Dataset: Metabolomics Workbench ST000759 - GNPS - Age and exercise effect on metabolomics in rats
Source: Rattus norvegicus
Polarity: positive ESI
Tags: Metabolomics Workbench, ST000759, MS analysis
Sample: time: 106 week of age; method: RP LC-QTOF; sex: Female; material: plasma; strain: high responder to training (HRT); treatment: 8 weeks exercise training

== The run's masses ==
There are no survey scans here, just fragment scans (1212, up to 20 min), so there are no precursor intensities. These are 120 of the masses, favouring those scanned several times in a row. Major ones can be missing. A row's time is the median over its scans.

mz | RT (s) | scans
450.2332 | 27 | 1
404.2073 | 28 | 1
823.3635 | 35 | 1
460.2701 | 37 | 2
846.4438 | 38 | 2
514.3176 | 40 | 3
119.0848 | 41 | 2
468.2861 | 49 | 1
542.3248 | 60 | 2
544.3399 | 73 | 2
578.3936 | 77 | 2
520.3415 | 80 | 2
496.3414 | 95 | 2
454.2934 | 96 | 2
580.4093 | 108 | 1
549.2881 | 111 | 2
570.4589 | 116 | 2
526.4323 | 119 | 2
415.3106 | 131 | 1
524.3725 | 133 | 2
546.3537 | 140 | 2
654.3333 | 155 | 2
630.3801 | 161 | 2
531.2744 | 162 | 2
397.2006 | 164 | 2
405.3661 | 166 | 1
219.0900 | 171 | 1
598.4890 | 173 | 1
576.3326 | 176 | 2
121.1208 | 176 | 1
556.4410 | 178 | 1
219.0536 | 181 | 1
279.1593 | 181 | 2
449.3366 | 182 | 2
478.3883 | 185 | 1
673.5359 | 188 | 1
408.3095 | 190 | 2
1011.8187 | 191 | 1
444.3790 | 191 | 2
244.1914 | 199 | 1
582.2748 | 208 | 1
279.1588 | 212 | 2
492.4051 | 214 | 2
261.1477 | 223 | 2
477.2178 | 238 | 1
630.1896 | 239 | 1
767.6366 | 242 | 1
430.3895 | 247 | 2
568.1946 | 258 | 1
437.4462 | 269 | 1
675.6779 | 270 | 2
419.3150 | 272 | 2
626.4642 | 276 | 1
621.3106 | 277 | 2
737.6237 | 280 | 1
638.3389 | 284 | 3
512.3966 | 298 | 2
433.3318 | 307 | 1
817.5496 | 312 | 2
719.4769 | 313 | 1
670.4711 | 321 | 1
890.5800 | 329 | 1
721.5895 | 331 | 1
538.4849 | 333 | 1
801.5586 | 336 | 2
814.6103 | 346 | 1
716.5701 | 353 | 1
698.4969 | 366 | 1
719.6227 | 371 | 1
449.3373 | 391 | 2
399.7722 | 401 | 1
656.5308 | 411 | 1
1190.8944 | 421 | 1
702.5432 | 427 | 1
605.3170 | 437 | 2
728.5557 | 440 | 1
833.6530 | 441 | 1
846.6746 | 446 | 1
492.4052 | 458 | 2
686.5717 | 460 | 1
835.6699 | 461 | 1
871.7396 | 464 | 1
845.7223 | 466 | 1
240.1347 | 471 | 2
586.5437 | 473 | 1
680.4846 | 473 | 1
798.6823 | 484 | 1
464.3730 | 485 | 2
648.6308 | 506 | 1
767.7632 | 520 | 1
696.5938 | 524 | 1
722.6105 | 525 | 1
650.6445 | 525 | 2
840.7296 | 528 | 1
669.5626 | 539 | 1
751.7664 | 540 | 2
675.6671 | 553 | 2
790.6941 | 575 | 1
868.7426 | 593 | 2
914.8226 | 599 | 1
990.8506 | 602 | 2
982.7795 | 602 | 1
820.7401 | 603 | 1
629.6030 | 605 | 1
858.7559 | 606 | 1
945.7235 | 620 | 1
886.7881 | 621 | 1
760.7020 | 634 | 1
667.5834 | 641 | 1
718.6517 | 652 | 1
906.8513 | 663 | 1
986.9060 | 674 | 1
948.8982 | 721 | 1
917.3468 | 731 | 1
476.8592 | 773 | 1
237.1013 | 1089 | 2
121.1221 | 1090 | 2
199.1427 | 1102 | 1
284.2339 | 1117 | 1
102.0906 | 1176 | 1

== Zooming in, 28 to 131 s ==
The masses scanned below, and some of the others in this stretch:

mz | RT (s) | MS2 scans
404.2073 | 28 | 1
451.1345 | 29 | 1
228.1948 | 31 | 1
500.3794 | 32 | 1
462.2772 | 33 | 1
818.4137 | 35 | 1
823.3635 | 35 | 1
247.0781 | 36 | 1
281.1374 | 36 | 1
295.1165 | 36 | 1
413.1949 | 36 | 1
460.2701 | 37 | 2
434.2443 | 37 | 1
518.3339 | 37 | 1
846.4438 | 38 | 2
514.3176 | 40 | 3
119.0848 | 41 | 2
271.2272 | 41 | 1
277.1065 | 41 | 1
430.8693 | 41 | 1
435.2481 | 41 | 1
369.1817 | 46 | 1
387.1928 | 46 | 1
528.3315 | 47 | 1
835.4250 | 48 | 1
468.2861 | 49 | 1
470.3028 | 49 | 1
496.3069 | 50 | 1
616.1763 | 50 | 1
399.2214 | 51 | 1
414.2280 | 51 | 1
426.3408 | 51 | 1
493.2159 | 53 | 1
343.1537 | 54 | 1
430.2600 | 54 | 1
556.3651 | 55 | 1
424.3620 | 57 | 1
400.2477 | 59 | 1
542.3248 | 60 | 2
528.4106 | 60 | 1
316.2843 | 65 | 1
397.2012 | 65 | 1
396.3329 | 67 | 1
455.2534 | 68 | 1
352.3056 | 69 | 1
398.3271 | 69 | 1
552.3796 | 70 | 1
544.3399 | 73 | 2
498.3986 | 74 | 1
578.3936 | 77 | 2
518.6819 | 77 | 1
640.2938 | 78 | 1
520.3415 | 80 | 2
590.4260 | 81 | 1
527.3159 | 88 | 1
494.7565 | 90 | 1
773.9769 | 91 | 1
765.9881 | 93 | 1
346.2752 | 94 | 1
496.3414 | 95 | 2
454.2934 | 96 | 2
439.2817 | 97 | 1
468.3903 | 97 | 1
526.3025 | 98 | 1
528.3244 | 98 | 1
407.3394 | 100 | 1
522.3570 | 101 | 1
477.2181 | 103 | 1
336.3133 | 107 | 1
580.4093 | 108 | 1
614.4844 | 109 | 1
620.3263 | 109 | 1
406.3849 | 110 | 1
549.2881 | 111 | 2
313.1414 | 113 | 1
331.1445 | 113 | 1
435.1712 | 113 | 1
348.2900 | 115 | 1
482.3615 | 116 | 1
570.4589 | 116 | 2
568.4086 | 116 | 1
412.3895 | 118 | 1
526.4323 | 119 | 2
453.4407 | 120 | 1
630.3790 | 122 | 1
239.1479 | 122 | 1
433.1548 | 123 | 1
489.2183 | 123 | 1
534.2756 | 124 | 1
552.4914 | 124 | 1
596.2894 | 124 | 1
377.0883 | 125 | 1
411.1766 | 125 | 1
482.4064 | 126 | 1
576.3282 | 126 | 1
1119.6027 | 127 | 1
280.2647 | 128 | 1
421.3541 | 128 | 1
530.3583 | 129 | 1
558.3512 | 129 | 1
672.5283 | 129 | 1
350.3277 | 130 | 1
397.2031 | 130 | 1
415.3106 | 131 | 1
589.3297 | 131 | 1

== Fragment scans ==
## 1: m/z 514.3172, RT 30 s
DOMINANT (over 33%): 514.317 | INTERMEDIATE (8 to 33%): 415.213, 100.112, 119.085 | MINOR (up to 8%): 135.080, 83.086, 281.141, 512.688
Candidate ion formulas, none certain: C30H44NO6+ 0.44. Low-mass fragments fit 119.085 C9H11+, 100.112 C6H14N+, 83.086 C6H11+.

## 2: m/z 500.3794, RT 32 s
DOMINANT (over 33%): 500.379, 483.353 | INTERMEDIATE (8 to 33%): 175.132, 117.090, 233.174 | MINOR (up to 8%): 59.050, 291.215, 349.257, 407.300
Tentatively PPG (8), CC(O)COC(C)COC(C)COC(C)COC(C)COC(C)COC(C)COC(C)CO or a related isomer (C24H50O9, [M+NH4]+). Confidence 0.68. Class: Organooxygen compounds.
Structure candidates for C24H50O9 [M+NH4]+, most likely first:
- PPG (8), CC(O)COC(C)COC(C)COC(C)COC(C)COC(C)COC(C)COC(C)CO: 0.20
- CC(O)COC(C)COC(C)COC(C)COCC(C)OCC(C)OCC(C)OCC(C)O: 0.07
- OCCCOCCCOCCCOCCCOCCCOCCCOCCCOCCCO: 0.06
- something else: 0.67

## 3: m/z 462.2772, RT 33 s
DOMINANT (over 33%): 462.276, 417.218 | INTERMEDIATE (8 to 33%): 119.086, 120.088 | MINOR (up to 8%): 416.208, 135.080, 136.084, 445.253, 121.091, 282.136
Neutral losses: C2H7N to 417.218. Low-mass fragments fit 119.086 C9H11+.

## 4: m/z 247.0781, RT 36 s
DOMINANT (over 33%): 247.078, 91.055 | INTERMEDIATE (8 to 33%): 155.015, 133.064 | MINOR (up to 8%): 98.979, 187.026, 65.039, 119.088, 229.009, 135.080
Assigned product ions: 155.015 C7H7O2S+, 133.064 C9H9O+, 91.055 C7H7+. Best ion formula, uncertain: C14H15O2S+. Confidence 0.77. Class: Benzene and substituted derivatives.
Structure candidates for C14H14O2S [M+H]+, most likely first:
- 1-methyl-4-(4-methylphenyl)sulfonylbenzene, Cc1ccc(S(=O)(=O)c2ccc(C)cc2)cc1: 0.38
- something else: 0.62

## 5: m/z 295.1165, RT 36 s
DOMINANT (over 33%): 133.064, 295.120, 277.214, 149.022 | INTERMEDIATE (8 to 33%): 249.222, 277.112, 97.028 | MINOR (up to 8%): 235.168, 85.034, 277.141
Ion C15H19O6+, likely [M+H]+ of C15H18O6; structure open. A better scan would help confirm this. Confidence 0.71.

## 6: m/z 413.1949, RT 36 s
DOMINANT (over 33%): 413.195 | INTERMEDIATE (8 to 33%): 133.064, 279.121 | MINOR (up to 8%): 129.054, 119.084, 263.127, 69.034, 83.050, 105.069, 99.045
Fragments: 279.121 C15H19O5+, 263.127 C15H19O4+, 133.064 C9H9O+, 129.054 C6H9O3+, 119.084 C9H11+, 69.034 C4H5O+. Ion C24H29O6+, likely [M+H]+ of C24H28O6; structure open. Confidence 0.88.

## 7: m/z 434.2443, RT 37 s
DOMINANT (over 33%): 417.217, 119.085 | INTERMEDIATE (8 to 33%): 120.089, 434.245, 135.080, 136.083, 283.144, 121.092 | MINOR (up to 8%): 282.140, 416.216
Best ion formula, uncertain: C26H32N3O3+. A better scan would help confirm this. Confidence 0.68.

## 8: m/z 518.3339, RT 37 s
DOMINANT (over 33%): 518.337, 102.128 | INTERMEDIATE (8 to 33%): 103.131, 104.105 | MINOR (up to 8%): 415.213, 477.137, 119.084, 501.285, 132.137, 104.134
Low-mass fragments fit 132.137 C7H18NO+, 102.128 C6H16N+.

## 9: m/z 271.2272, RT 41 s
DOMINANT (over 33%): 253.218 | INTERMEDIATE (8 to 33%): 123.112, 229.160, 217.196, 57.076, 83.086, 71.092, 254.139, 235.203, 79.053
Fragments: 253.218 C16H29O2+, 217.196 C16H25+, 83.086 C6H11+, 79.053 C6H7+. Ion C16H31O3+, likely [M+H]+ of C16H30O3; structure open. Confidence 0.77.
Structure candidates for C16H30O3 [M+H]+, most likely first:
- 8-Oxohexadecanoic acid, CCCCCCCCC(=O)CCCCCCC(=O)O: 0.08
- 10-keto palmitic acid, CCCCCCC(=O)CCCCCCCCC(=O)O: 0.03
- something else: 0.89

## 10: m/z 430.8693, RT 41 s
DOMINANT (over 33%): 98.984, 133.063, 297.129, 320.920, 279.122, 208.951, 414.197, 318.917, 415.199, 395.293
No annotation.

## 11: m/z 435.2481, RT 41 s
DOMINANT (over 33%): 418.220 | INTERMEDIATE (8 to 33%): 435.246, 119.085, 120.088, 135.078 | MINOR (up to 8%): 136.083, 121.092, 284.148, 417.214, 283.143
Neutral losses: NH3 to 418.220. Low-mass fragments fit 119.085 C9H11+.

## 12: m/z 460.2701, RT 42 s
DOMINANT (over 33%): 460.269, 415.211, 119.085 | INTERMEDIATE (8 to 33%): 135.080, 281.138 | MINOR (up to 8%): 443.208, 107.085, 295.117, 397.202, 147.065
Fragments: 415.211 C24H31O6+, 135.080 C9H11O+, 119.085 C9H11+. Best ion formula, uncertain: C26H38NO6+. Confidence 0.59.

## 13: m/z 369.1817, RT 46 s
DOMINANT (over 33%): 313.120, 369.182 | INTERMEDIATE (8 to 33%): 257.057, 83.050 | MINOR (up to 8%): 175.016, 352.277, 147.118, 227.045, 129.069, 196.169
Fragment formulas: 313.120 C17H17N2O4+, 257.057 C13H9N2O4+, 83.050 C5H7O+. Best ion formula, uncertain: C21H25N2O4+. Confidence 0.73.

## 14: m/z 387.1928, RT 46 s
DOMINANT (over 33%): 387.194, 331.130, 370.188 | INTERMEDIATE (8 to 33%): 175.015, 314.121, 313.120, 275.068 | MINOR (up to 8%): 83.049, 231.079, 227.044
Best ion formula, uncertain: C21H27N2O5+. A better scan would help confirm this. Confidence 0.70.

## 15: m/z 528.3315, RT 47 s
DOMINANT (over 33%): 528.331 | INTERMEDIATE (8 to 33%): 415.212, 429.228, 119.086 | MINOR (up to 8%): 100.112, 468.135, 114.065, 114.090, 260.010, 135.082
Low-mass fragments fit 119.086 C9H11+, 114.065 C4H8N3O+, 100.112 C6H14N+.

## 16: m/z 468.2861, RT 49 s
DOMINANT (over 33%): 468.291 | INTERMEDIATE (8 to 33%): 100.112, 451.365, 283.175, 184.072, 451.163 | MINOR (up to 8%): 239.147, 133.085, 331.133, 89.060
Low-mass fragments fit 100.112 C6H14N+, 89.060 C4H9O2+.

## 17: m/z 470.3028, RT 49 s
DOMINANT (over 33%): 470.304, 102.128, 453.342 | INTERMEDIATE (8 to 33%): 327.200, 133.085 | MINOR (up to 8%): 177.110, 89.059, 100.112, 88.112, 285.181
Low-mass fragments fit 102.128 C6H16N+, 100.112 C6H14N+, 89.059 C4H9O2+, 88.112 C5H14N+.

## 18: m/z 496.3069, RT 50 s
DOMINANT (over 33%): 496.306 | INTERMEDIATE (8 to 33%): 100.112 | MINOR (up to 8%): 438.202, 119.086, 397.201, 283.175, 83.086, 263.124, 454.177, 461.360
Low-mass fragments fit 119.086 C9H11+, 100.112 C6H14N+, 83.086 C6H11+.

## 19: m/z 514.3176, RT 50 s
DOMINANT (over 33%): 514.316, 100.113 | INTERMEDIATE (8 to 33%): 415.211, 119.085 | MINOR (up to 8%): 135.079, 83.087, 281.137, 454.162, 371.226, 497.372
Candidate ion formulas, none certain: C30H44NO6+ 0.48. Low-mass fragments fit 119.085 C9H11+, 100.113 C6H14N+, 83.087 C6H11+.

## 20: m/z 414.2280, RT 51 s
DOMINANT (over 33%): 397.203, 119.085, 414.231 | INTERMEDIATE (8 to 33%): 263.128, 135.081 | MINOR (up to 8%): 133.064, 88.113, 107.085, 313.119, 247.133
Fragment formulas: 397.203 C24H29O5+, 263.128 C15H19O4+, 135.081 C9H11O+, 133.064 C9H9O+, 119.085 C9H11+, 107.085 C8H11+. Ion C24H32NO5+, likely [M+NH4]+ of C24H28O5; structure open. Confidence 0.88.

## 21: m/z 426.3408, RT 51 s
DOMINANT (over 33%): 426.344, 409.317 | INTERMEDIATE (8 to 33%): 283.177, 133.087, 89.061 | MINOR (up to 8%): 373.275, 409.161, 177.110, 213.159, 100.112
Assigned ions: 409.317 C21H45O7+, 283.177 C12H27O7+, 133.087 C6H13O3+. Ion C21H48NO7+, likely [M+NH4]+ of C21H44O7; structure open. Confidence 0.89. Class: Organooxygen compounds.
Structure candidates for C21H44O7 [M+NH4]+, most likely first:
- CCCCCCCCCOCCOCCOCCOCCOCCOCCO: 0.45
- something else: 0.55

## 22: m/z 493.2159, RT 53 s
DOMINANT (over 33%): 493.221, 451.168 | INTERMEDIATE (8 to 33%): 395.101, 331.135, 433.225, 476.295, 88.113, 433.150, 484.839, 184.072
Neutral losses: C3H6 to 451.168. Low-mass fragments fit 88.113 C5H14N+.

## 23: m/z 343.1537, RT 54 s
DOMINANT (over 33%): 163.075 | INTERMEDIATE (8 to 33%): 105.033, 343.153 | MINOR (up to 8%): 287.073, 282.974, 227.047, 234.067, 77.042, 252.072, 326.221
[M+H]+ of C20H22O5; best candidate, uncertain: Di(propylene glycol) dibenzoate, CC(COCC(C)OC(=O)c1ccccc1)OC(=O)c1ccccc1. A better scan would help confirm this. Confidence 0.56.
Structure candidates for C20H22O5 [M+H]+, most likely first:
- Di(propylene glycol) dibenzoate, CC(COCC(C)OC(=O)c1ccccc1)OC(=O)c1ccccc1: 0.56
- 3-(3-benzoyloxypropoxy)propyl benzoate, O=C(OCCCOCCCOC(=O)c1ccccc1)c1ccccc1: 0.04
- 2-(2-benzoyloxypropoxy)propyl benzoate, CC(COC(=O)c1ccccc1)OCC(C)OC(=O)c1ccccc1: 0.03
- something else: 0.37

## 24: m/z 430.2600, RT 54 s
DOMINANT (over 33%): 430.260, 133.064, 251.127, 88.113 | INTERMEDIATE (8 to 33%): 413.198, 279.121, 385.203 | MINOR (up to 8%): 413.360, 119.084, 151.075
Candidate ion formulas, none certain: C25H36NO5+ 0.64. Assuming C25H36NO5+: assigned ions: 279.121 C15H19O5+, 251.127 C14H19O4+, 133.064 C9H9O+, 88.113 C5H14N+. Neutral losses: C2H7N to 385.203.

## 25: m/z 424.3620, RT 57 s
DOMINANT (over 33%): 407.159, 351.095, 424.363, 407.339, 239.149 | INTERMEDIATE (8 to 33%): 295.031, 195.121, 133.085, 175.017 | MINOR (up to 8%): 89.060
Assigned product ions: 407.339 C22H47O6+, 239.149 C10H23O6+, 195.121 C8H19O5+. Best ion formula, uncertain: C22H50NO6+.

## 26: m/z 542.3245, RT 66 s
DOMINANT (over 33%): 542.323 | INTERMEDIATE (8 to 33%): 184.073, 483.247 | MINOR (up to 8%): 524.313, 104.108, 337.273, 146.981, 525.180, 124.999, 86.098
Fragments: 524.313 C28H47NO6P+, 483.247 C25H40O7P+, 337.273 C21H37O3+, 184.073 C5H15NO4P+, 124.999 C2H6O4P+, 104.108 C5H14NO+. Best ion formula, uncertain: C28H49NO7P+. Confidence 0.57. Class: Glycerophospholipids.

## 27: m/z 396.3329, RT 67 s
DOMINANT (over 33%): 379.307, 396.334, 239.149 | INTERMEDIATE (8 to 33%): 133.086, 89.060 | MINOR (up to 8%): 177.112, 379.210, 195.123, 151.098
Assigned ions: 379.307 C20H43O6+, 239.149 C10H23O6+, 133.086 C6H13O3+, 89.060 C4H9O2+. Tentatively 2-[2-[2-[2-(2-decoxyethoxy)ethoxy]ethoxy]ethoxy]ethanol, CCCCCCCCCCOCCOCCOCCOCCOCCO or a related isomer (C20H42O6, [M+NH4]+). Confidence 0.51. Class: Organooxygen compounds.
Structure candidates for C20H42O6 [M+NH4]+, most likely first:
- 2-[2-[2-[2-(2-decoxyethoxy)ethoxy]ethoxy]ethoxy]ethanol, CCCCCCCCCCOCCOCCOCCOCCOCCO: 0.35
- CC(C)CCCCCCCOCCOCCOCCOCCOCCO: 0.11
- CCCCCCC(C)CCOCCOCCOCCOCCOCCO: 0.05
- CCCCC(C)CCCCOCCOCCOCCOCCOCCO: 0.05
- CCCCCCCC(C)COCCOCCOCCOCCOCCO: 0.05
- something else: 0.39

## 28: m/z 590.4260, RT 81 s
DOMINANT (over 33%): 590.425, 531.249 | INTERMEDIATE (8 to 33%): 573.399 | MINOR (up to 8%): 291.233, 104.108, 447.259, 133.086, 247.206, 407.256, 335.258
Ion formula C31H60NO9+; adduct and structure open. A better scan would help confirm this.

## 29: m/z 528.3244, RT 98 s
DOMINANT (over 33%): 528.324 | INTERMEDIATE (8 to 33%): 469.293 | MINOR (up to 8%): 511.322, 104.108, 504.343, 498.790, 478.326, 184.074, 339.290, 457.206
Low-mass fragments fit 104.108 C5H14NO+.

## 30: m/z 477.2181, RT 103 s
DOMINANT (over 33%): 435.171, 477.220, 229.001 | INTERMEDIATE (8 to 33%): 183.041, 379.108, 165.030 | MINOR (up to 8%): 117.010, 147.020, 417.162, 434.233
Assigned product ions: 435.171 C19H33O7P2+, 229.001 C5H11O6P2+. Best ion formula, uncertain: C22H39O7P2+. Confidence 0.74. Class: Benzene and substituted derivatives.

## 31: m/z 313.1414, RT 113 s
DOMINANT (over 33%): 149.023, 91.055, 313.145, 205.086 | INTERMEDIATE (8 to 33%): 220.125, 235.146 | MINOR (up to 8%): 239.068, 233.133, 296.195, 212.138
Peaks explained: 149.023 C8H5O3+, 91.055 C7H7+. [M+H]+ of C19H20O4; probably Benzyl butyl phthalate, CCCCOC(=O)c1ccccc1C(=O)OCc1ccccc1 or a near isomer. Confidence 0.79. Class: Benzene and substituted derivatives.
Structure candidates for C19H20O4 [M+H]+, most likely first:
- Benzyl butyl phthalate, CCCCOC(=O)c1ccccc1C(=O)OCc1ccccc1: 0.44
- something else: 0.56

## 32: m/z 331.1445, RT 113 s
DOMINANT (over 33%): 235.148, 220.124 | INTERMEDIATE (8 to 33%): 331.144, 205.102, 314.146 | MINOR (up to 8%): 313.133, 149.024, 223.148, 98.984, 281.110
Candidate ion formulas, none certain: C18H20FN2O3+ 0.50; C13H23N4O4S+ 0.09.

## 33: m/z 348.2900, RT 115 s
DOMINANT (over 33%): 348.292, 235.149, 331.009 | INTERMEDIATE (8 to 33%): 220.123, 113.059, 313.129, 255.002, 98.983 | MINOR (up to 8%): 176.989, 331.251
Best ion formula, uncertain: C22H38NO2+. A better scan would help confirm this.

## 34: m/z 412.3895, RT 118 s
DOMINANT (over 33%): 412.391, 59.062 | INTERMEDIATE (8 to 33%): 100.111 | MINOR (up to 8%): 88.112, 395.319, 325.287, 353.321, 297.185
Low-mass fragments fit 100.111 C6H14N+, 88.112 C5H14N+.

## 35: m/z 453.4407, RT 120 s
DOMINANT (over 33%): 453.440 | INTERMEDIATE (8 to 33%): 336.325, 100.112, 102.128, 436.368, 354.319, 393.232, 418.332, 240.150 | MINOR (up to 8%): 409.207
Low-mass fragments fit 102.128 C6H16N+, 100.112 C6H14N+.

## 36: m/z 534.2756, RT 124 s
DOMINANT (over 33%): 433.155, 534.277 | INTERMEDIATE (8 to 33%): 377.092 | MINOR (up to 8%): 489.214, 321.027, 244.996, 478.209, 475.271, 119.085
Candidate ion formulas, none certain: C29H41KN3O4+ 0.51. The first would be C29H41N3O4 as [M+K]+.

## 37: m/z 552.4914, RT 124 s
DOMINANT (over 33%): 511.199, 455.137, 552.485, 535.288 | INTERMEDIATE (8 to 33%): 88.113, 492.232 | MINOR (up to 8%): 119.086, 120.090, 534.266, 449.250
Low-mass fragments fit 119.086 C9H11+, 88.113 C5H14N+.

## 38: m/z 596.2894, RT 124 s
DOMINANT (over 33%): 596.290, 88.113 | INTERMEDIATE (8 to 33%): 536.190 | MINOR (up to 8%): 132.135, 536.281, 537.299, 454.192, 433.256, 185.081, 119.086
Candidate ion formulas, none certain: C28H47NNaO9S+ 0.09. Low-mass fragments fit 88.113 C5H14N+.

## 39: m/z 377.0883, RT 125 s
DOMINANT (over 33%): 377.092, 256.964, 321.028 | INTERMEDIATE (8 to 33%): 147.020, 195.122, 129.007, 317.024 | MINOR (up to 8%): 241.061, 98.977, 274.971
Probably not a sample metabolite as such: iron adduct ion, FeC17H23NO5+. Confidence 0.82.

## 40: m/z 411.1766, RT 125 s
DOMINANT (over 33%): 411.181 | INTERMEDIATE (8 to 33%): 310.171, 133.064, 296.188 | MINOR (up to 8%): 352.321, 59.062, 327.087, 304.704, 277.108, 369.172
Low-mass fragments fit 59.062 C2H7N2+.

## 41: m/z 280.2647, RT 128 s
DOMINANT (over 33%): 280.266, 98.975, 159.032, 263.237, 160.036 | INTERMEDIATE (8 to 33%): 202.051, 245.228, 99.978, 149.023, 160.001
Fragment formulas: 263.237 C18H31O+, 245.228 C18H29+. Best ion formula, uncertain: C18H34NO+.

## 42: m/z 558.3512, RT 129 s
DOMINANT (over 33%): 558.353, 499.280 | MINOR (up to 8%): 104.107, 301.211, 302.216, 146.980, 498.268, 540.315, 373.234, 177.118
Assigned product ions: 499.280 C24H45NaO7P+, 104.107 C5H14NO+. A weak lead: LPC 19:1, C27H54NO7P, [M+Na]+. Confidence 0.69.

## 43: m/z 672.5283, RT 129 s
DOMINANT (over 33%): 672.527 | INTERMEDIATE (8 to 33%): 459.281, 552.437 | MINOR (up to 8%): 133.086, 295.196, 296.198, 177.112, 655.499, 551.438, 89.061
Assigned product ions: 655.499 C34H71O11+, 459.281 C20H43O11+, 177.112 C8H17O4+, 133.086 C6H13O3+. Ion C34H74NO11+, likely [M+NH4]+ of C34H70O11; structure open. Confidence 0.86. Class: Organooxygen compounds.
Structure candidates for C34H70O11 [M+NH4]+, most likely first:
- CCCCCCCCCCCCCCOCCOCCOCCOCCOCCOCCOCCOCCOCCOCCO: 0.35
- CCCCCCCCCCCCC(C)OCCOCCOCCOCCOCCOCCOCCOCCOCCOCCO (in silico): 0.05
- something else: 0.60

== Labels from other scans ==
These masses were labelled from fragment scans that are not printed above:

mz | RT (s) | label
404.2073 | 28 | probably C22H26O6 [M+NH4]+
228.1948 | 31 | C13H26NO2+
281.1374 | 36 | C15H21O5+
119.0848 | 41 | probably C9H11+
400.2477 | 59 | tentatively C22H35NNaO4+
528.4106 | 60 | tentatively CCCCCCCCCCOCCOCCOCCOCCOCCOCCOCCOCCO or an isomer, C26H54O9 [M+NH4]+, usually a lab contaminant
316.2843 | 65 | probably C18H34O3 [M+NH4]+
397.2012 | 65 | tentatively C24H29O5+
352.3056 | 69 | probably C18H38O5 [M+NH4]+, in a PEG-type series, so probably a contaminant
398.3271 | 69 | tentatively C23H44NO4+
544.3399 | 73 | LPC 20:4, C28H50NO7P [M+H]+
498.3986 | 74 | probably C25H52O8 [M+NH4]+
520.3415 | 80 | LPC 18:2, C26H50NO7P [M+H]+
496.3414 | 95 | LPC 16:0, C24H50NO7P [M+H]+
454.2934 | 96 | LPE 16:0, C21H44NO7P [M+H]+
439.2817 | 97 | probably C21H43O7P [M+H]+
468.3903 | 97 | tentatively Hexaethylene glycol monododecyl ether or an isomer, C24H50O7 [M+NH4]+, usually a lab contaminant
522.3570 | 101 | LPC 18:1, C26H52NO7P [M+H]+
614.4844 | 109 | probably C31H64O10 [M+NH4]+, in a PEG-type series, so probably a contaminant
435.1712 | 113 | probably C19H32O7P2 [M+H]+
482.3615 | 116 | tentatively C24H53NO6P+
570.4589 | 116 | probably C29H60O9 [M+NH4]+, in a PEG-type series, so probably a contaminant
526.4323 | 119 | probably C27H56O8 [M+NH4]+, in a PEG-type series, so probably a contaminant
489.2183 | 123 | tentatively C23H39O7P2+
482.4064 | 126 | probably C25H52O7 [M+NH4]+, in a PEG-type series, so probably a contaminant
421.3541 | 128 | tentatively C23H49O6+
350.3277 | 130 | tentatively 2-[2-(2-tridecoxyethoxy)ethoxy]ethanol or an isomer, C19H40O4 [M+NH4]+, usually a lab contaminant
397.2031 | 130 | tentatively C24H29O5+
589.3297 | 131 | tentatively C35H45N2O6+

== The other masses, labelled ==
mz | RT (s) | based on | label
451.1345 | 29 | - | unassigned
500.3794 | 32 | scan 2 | tentatively PPG (8) or an isomer, C24H50O9 [M+NH4]+, usually a lab contaminant
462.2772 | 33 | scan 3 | unassigned
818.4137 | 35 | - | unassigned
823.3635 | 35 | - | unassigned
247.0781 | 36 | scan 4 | tentatively C14H15O2S+
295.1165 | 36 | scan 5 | probably C15H18O6 [M+H]+
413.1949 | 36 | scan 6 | probably C24H28O6 [M+H]+
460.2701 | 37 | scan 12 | tentatively C26H38NO6+
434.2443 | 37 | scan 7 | tentatively C26H32N3O3+
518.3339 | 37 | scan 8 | unassigned
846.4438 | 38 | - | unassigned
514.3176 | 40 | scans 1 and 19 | unassigned
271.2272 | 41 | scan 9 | probably C16H30O3 [M+H]+
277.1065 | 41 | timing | probably [M+H-H2O]+ of the molecule that gives 295.1165 (C15H18O6)
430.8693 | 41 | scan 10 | unassigned
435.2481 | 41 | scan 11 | unassigned
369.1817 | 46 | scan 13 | tentatively C21H25N2O4+
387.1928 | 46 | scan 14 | tentatively C21H27N2O5+
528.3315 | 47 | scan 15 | unassigned
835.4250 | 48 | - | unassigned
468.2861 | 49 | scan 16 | unassigned
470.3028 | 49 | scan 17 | unassigned
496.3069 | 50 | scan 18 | unassigned
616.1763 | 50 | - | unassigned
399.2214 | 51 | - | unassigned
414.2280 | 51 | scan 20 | probably C24H28O5 [M+NH4]+
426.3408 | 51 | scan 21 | probably C21H44O7 [M+NH4]+
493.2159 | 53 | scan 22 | unassigned
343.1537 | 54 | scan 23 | tentatively Di(propylene glycol) dibenzoate, C20H22O5 [M+H]+, usually a lab contaminant
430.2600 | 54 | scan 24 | unassigned
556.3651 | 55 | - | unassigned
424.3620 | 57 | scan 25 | tentatively C22H50NO6+, in a PEG-type series, so probably a contaminant
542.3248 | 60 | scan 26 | tentatively C28H49NO7P+
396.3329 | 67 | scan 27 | tentatively 2-[2-[2-[2-(2-decoxyethoxy)ethoxy]ethoxy]ethoxy]ethanol or an isomer, C20H42O6 [M+NH4]+, usually a lab contaminant
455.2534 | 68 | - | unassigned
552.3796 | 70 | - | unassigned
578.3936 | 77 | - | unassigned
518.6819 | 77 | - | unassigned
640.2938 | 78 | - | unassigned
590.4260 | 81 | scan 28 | probably C31H60NO9+
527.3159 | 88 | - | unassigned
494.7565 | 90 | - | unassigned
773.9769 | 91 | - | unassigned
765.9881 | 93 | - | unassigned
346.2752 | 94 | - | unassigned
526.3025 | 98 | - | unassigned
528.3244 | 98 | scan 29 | unassigned
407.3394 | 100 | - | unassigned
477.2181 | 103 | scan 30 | tentatively C22H39O7P2+
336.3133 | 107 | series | likely a PEG-type polymer or detergent, in a series 44.026 Da apart in neutral mass
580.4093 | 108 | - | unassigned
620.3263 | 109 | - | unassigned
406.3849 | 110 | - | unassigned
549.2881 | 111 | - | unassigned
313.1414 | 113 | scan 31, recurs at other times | likely Benzyl butyl phthalate or an isomer, C19H20O4 [M+H]+, usually a lab contaminant (perhaps background, or a peak's tail)
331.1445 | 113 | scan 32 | unassigned
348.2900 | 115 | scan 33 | tentatively C22H38NO2+
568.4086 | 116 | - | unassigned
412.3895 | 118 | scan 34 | unassigned
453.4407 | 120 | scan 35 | unassigned
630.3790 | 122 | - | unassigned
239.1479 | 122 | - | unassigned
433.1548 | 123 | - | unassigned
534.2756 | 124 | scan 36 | unassigned
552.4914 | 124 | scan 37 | unassigned
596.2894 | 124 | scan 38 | unassigned
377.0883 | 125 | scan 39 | probably an iron adduct ion
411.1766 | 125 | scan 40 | unassigned
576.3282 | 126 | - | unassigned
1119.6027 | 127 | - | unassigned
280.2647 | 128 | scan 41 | tentatively C18H34NO+
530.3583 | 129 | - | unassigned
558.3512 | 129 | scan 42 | tentatively LPC 19:1, C27H54NO7P [M+Na]+
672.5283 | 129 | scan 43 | probably C34H70O11 [M+NH4]+
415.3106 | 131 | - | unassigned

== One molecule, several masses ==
- At 36 s, 2 masses probably come from one molecule, C15H18O6: 295.1165 [M+H]+ and 277.1065 [M+H-H2O]+.